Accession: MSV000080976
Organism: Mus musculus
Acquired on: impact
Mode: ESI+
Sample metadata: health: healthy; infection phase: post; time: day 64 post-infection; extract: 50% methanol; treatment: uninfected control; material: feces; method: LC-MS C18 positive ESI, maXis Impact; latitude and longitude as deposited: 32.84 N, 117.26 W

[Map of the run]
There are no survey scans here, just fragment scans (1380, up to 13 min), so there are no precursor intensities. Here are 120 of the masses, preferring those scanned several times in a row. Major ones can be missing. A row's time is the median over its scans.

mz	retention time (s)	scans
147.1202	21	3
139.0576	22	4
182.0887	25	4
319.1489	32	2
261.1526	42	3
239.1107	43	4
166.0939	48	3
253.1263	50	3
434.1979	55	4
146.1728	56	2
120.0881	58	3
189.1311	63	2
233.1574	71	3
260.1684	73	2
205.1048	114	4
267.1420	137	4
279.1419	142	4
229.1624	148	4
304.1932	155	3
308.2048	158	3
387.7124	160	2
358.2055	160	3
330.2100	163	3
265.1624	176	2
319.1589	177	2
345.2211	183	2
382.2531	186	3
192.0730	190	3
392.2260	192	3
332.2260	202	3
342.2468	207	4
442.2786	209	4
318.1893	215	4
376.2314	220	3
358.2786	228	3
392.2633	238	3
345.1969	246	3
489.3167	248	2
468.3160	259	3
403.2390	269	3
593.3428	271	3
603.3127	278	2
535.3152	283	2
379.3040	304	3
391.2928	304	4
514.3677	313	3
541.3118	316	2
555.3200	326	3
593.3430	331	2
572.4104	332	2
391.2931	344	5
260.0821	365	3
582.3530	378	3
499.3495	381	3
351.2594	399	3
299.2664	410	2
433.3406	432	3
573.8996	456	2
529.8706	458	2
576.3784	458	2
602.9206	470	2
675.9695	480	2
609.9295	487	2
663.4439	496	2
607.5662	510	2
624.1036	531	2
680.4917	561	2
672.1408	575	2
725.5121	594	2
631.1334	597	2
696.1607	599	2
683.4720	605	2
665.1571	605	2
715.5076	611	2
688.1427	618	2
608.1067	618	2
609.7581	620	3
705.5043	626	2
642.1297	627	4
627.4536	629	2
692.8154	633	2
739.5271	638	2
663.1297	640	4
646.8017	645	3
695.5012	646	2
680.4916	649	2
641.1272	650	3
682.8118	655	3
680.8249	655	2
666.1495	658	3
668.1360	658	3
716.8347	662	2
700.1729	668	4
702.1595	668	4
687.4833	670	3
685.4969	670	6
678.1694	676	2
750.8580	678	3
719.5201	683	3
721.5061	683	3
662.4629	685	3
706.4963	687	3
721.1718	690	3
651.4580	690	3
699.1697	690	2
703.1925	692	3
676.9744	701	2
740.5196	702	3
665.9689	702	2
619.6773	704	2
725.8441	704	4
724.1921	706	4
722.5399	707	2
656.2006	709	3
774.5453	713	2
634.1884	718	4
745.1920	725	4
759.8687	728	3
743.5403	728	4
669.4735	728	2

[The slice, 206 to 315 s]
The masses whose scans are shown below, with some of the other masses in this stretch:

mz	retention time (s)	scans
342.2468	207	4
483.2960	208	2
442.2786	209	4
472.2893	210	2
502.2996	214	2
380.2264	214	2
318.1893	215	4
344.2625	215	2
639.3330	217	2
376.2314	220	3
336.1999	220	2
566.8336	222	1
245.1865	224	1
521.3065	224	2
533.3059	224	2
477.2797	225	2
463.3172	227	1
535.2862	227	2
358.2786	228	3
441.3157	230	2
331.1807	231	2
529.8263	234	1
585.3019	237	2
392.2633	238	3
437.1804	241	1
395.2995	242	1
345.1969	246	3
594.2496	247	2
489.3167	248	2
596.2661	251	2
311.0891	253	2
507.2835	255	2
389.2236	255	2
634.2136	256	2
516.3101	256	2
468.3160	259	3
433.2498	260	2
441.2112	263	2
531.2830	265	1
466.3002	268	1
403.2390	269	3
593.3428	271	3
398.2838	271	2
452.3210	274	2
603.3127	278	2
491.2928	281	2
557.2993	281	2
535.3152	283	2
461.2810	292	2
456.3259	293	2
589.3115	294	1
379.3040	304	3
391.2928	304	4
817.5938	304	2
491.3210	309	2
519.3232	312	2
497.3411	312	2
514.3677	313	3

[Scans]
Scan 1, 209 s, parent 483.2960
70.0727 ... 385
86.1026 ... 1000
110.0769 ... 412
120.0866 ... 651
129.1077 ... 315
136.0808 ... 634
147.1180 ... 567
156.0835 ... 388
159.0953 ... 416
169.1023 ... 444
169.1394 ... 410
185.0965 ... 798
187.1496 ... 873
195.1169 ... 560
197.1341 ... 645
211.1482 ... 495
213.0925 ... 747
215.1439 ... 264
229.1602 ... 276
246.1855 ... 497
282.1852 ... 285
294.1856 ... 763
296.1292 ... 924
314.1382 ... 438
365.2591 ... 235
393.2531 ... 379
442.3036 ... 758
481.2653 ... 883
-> Low-mass fragments fit 169.1023 C13H13+, 147.1180 C11H15+. No formula scored well. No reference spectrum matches.

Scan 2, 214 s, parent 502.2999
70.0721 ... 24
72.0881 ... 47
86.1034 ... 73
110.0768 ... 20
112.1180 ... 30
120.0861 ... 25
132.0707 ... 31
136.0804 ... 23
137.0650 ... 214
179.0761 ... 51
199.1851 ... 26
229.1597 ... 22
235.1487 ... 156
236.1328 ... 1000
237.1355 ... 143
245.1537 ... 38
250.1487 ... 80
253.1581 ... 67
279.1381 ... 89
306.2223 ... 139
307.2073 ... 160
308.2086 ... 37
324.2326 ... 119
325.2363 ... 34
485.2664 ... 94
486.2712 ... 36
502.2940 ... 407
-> Candidate ion formulas, none certain: C29H44NO4S+ 0.36. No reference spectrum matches.

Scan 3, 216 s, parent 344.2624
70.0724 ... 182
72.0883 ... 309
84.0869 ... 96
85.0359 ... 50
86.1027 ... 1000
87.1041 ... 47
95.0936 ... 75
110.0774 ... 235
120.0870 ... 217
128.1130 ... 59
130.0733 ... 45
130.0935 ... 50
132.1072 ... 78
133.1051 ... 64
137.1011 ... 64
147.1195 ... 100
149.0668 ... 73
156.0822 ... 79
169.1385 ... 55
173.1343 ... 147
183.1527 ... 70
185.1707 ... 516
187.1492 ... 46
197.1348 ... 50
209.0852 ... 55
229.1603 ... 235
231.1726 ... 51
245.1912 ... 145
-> Low-mass fragments fit 173.1343 C13H17+, 156.0822 C11H10N+. No formula scored well. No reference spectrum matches.

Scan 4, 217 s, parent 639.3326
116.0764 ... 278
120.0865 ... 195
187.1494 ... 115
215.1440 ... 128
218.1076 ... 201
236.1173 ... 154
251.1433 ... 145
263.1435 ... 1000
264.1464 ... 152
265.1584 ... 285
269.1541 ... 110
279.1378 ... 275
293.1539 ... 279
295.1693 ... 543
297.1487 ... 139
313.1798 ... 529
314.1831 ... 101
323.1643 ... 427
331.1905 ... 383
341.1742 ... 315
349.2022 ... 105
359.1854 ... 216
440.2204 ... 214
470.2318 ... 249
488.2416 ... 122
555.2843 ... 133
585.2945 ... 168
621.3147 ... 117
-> Ion formula probably C30H47N4O11+. A better scan would help confirm this.
Peak formulas, by exact mass:
  m/z 187.1494 C14H19+
  m/z 215.1440 C15H19O+
  m/z 263.1435 C19H19O+
  m/z 269.1541 C18H21O2+
  m/z 488.2416 C25H34N3O7+
  m/z 585.2945 C30H41N4O8+ (loss of 3 H2O)
  m/z 621.3147 C30H45N4O10+ (loss of H2O)

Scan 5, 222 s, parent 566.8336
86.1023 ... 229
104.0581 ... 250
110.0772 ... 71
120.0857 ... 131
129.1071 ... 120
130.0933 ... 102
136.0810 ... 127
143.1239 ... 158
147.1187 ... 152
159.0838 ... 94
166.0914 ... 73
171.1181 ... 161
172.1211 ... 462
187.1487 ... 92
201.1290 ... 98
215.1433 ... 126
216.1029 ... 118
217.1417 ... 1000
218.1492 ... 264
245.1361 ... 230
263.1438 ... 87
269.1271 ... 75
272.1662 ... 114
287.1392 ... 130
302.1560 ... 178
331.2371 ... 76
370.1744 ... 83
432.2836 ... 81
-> Low-mass fragments fit 171.1181 C13H15+, 147.1187 C11H15+. No formula scored well. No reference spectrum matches.

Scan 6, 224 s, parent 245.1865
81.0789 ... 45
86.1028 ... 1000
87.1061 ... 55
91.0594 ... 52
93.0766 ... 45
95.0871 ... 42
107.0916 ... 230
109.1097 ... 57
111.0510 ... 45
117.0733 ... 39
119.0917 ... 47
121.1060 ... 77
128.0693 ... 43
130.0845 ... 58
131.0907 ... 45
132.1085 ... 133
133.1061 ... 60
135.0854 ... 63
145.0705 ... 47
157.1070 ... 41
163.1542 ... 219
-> Ion formula probably C12H25N2O3+. May be an in-source fragment. Much of the strong signal is not assigned to this ion.

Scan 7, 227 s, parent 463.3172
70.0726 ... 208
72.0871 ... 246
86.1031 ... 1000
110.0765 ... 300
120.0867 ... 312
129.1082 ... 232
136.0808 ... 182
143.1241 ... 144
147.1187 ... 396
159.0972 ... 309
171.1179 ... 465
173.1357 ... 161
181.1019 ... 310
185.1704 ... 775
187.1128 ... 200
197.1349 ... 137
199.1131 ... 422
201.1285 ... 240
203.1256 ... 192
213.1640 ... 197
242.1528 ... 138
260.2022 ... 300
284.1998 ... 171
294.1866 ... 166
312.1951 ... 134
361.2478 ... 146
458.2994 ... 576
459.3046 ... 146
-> Low-mass fragments fit 147.1187 C11H15+. No formula scored well. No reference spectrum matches.

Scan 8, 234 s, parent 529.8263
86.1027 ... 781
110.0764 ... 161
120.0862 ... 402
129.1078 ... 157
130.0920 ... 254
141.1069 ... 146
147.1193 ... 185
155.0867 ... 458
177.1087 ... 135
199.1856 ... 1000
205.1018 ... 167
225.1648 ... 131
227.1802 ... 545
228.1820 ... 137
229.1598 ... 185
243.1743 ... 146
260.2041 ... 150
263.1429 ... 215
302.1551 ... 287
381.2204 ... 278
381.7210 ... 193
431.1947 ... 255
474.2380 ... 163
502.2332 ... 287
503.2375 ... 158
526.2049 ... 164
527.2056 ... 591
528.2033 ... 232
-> Low-mass fragments fit 155.0867 C12H11+. No formula scored well. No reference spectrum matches.

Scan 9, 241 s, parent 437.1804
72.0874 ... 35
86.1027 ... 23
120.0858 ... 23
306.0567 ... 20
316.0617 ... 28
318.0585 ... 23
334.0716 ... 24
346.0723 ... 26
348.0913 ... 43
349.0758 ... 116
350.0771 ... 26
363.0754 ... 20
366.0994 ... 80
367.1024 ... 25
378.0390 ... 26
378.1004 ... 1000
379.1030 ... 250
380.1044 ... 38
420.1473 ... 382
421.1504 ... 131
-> Candidate ion formulas, none certain: C22H29O9+ 0.18. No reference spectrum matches.

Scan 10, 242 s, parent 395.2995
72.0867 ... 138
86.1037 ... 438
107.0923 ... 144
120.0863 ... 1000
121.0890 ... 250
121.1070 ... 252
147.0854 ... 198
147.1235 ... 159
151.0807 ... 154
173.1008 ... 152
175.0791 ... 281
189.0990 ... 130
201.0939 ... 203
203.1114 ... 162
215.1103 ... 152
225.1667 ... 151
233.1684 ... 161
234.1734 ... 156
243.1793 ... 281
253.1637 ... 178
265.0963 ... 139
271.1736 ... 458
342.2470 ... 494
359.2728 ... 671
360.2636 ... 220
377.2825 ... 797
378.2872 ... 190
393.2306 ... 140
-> Losses from the precursor: H2O + NH3 to 360.2636. Low-mass fragments fit 147.1235 C5H15N4O+. No formula scored well. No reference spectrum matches.

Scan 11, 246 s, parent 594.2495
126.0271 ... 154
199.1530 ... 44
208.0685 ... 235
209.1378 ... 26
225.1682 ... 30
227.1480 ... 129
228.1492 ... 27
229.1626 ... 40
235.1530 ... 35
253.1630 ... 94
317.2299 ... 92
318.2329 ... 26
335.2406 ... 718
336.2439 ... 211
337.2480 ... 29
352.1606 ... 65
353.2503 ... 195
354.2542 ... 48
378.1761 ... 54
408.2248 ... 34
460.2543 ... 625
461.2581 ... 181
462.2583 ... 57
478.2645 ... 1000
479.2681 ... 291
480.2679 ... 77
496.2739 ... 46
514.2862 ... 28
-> Ion C26H44NO10S2+, likely [M+H]+ of C26H43NO10S2; structure open.
Peak formulas, by exact mass:
  m/z 199.1530 C12H23S+
  m/z 227.1480 C13H23OS+
  m/z 253.1630 C15H25OS+
  m/z 496.2739 C26H42NO6S+ (loss of H2O4S)

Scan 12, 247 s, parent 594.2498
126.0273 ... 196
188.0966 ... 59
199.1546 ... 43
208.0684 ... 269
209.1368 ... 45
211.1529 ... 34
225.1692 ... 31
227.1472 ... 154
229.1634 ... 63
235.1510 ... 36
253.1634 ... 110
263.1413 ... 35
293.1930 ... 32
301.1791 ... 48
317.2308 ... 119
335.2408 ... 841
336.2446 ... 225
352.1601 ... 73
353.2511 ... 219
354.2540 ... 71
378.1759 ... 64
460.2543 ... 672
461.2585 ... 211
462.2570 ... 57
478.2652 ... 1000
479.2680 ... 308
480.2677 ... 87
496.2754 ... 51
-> Ion C26H44NO10S2+, likely [M+H]+ of C26H43NO10S2; structure open. Likely class: Steroids and steroid derivatives.
Peak formulas, by exact mass:
  m/z 199.1546 C12H23S+
  m/z 209.1368 C13H21S+
  m/z 227.1472 C13H23OS+
  m/z 229.1634 C13H25OS+
  m/z 253.1634 C15H25OS+
  m/z 301.1791 C19H25O3+
  m/z 496.2754 C26H42NO6S+ (loss of H2O4S)

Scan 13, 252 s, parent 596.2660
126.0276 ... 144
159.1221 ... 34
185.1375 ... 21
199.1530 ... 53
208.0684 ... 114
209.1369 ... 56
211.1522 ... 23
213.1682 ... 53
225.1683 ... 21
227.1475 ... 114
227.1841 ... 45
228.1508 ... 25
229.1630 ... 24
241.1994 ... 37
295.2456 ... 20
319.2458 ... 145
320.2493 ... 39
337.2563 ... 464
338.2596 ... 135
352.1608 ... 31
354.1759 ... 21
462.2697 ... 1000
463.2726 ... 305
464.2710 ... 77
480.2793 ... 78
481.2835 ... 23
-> Tentatively 3-Sulfocholyltaurine, CC(CCC(=O)NCCS(=O)(=O)O)C1CCC2C3C(O)CC4CC(OS(=O)(=O)O)CCC4(C)C3CC(O)C12C or a related isomer (C26H45NO10S2, [M+H]+). Likely class: Steroids and steroid derivatives.
Peak formulas, by exact mass:
  m/z 199.1530 C12H23S+
  m/z 209.1369 C13H21S+
  m/z 213.1682 C13H25S+
  m/z 227.1475 C13H23OS+
  m/z 227.1841 C14H27S+
Ranked candidates for C26H45NO10S2 [M+H]+:
  0.40 3-Sulfocholyltaurine, CC(CCC(=O)NCCS(=O)(=O)O)C1CCC2C3C(O)CC4CC(OS(=O)(=O)O)CCC4(C)C3CC(O)C12C
  0.13 CC(CCC(=O)NCCS(=O)(=O)O)C1CCC2C3C(OS(=O)(=O)O)CC4CC(O)CCC4(C)C3CC(O)C12C
  0.06 CC(CCC(=O)NCCS(=O)(=O)O)C1CCC2C3C(OS(=O)(=O)O)C(O)C4CC(O)CCC4(C)C3CCC12C
  0.41 not listed

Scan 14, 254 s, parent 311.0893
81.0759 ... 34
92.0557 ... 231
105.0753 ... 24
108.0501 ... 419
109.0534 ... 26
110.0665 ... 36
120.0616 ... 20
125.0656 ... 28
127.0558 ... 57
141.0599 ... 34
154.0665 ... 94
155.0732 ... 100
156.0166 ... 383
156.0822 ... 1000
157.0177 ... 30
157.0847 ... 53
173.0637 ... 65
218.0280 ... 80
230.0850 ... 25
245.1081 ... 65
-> Low-mass fragments fit 156.0822 C11H10N+, 127.0558 C10H7+. No formula scored well. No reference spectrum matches.

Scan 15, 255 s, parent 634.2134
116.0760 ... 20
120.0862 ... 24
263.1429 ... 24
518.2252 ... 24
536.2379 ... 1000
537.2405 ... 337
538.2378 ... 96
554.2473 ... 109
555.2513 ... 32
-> Tentatively 3-Sulfocholyltaurine, CC(CCC(=O)NCCS(=O)(=O)O)C1CCC2C3C(O)CC4CC(OS(=O)(=O)O)CCC4(C)C3CC(O)C12C or a related isomer (C26H45NO10S2, [M+K]+). Likely class: Steroids and steroid derivatives. This ion alone may not settle the call.
Peak formulas, by exact mass:
  m/z 536.2379 C24H42NO8S2+ (loss of C2H3KO2)

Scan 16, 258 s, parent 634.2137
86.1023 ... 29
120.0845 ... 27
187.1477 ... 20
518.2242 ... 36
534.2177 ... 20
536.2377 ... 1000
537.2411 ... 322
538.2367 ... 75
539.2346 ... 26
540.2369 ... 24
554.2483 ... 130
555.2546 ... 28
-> Losses from the precursor: HPO3 to 554.2483, H3PO4 to 536.2377. No formula scored well. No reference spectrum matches.

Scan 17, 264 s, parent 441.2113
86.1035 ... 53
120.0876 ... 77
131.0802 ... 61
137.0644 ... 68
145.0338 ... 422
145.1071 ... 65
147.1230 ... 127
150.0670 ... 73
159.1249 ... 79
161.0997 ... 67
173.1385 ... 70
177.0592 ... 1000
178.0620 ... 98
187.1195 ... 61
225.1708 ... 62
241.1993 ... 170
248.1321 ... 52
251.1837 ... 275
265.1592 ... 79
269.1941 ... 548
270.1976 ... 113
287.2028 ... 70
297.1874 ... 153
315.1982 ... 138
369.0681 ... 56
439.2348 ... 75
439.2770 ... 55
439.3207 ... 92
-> Candidate ion formulas, none certain: C26H33O4S+ 0.29. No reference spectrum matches.

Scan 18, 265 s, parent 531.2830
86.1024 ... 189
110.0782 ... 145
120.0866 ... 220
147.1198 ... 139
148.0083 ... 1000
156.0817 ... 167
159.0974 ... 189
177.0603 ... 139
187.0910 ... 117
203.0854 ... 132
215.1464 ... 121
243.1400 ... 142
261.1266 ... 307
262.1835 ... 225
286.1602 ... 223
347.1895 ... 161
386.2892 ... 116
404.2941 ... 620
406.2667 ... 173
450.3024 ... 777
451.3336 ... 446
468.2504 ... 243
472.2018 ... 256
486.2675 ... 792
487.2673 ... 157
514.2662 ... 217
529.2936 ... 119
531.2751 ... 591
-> Low-mass fragments fit 156.0817 C11H10N+. No formula scored well. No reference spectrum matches.

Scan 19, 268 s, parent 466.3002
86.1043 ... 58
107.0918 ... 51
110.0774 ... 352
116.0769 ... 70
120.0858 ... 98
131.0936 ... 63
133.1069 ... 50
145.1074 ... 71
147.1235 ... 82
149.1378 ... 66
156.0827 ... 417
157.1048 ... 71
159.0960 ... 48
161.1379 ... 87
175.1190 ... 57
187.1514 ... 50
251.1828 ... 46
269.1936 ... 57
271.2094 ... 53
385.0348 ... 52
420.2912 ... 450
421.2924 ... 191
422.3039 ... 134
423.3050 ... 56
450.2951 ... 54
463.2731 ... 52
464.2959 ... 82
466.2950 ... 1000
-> Low-mass fragments fit 156.0827 C11H10N+, 147.1235 C5H15N4O+. No formula scored well. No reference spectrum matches.

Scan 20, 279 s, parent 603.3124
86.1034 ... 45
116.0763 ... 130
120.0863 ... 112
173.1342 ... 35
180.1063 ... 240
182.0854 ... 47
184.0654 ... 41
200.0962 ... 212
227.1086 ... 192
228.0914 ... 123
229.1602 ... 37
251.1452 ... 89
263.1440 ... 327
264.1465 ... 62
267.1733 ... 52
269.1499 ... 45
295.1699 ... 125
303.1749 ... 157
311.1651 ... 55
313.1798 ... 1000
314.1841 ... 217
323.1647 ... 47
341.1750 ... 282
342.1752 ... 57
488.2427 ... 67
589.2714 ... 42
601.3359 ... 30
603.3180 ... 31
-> Candidate ion formulas, none certain: C33H48O8P+ 0.29. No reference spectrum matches.

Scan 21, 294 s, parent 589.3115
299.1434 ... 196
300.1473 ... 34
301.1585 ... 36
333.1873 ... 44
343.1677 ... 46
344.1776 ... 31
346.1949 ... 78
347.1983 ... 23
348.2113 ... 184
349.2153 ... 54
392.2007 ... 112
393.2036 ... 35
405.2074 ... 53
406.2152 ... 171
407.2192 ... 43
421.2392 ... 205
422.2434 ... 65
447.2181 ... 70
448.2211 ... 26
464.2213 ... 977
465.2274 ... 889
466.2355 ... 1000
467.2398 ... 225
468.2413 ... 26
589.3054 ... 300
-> Ion C33H41N4O6+, likely [M+H]+ of C33H40N4O6; structure open. Likely class: Tetrapyrroles and derivatives.
Peak formulas, by exact mass:
  m/z 333.1873 C23H25O2+
  m/z 343.1677 C19H23N2O4+
  m/z 346.1949 C22H24N3O+
  m/z 348.2113 C22H26N3O+
  m/z 447.2181 C28H31O5+
  m/z 465.2274 C28H33O6+
  m/z 466.2355 C26H32N3O5+
  m/z 589.3054 precursor
Ranked candidates for C33H40N4O6 [M+H]+:
  0.13 CC=C1C(=CC2=NC(=Cc3[nH]c(CC4NC(=O)C(CC)=C4C)c(C)c3CCC(=O)O)C(CCC(=O)O)=C2C)NC(=O)C1C (in silico)
  0.87 not listed

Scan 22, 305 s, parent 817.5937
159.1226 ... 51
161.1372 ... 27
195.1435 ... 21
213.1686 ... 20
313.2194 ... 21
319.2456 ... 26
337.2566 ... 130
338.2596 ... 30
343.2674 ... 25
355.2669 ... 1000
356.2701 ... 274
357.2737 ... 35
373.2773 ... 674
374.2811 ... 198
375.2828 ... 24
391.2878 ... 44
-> Ion formula probably C48H81O10+. A better scan would help confirm this.
Peak formulas, by exact mass:
  m/z 337.2566 C24H33O+
  m/z 355.2669 C24H35O2+
  m/z 373.2773 C24H37O3+
  m/z 391.2878 C24H39O4+

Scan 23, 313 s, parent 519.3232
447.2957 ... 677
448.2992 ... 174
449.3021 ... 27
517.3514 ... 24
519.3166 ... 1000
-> Candidate ion formulas, none certain: C32H43N2O4+ 0.13. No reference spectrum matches.

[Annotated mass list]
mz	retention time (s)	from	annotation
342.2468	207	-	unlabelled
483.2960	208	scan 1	unlabelled
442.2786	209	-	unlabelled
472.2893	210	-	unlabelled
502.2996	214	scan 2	unlabelled
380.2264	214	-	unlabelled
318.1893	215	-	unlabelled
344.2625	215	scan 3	unlabelled
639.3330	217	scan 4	tentatively C30H47N4O11+
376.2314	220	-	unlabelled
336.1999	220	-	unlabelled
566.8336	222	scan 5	unlabelled
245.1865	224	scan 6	tentatively C12H25N2O3+ (the spectrum may be mixed)
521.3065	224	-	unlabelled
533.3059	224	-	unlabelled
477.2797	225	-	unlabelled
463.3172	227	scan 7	unlabelled
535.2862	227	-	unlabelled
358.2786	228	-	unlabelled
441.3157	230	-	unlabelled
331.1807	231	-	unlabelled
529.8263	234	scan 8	unlabelled
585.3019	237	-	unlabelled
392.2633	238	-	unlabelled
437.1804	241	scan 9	unlabelled
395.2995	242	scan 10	unlabelled
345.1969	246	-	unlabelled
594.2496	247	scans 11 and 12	probably C26H43NO10S2 [M+H]+
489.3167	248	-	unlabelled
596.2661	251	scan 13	tentatively 3-Sulfocholyltaurine or an isomer, C26H45NO10S2 [M+H]+
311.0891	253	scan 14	unlabelled
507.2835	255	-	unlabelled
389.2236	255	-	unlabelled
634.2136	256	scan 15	tentatively 3-Sulfocholyltaurine or an isomer, C26H45NO10S2 [M+K]+
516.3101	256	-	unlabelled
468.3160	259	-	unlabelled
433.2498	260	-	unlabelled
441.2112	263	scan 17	unlabelled
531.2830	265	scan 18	unlabelled
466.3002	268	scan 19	unlabelled
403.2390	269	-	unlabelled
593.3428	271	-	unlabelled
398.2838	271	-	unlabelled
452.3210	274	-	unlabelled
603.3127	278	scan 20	unlabelled
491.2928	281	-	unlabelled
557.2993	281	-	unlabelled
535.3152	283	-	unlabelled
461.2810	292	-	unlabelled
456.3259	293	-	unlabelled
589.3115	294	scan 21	probably C33H40N4O6 [M+H]+
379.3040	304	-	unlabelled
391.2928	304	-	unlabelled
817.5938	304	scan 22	tentatively C48H81O10+
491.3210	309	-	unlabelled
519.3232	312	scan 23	unlabelled
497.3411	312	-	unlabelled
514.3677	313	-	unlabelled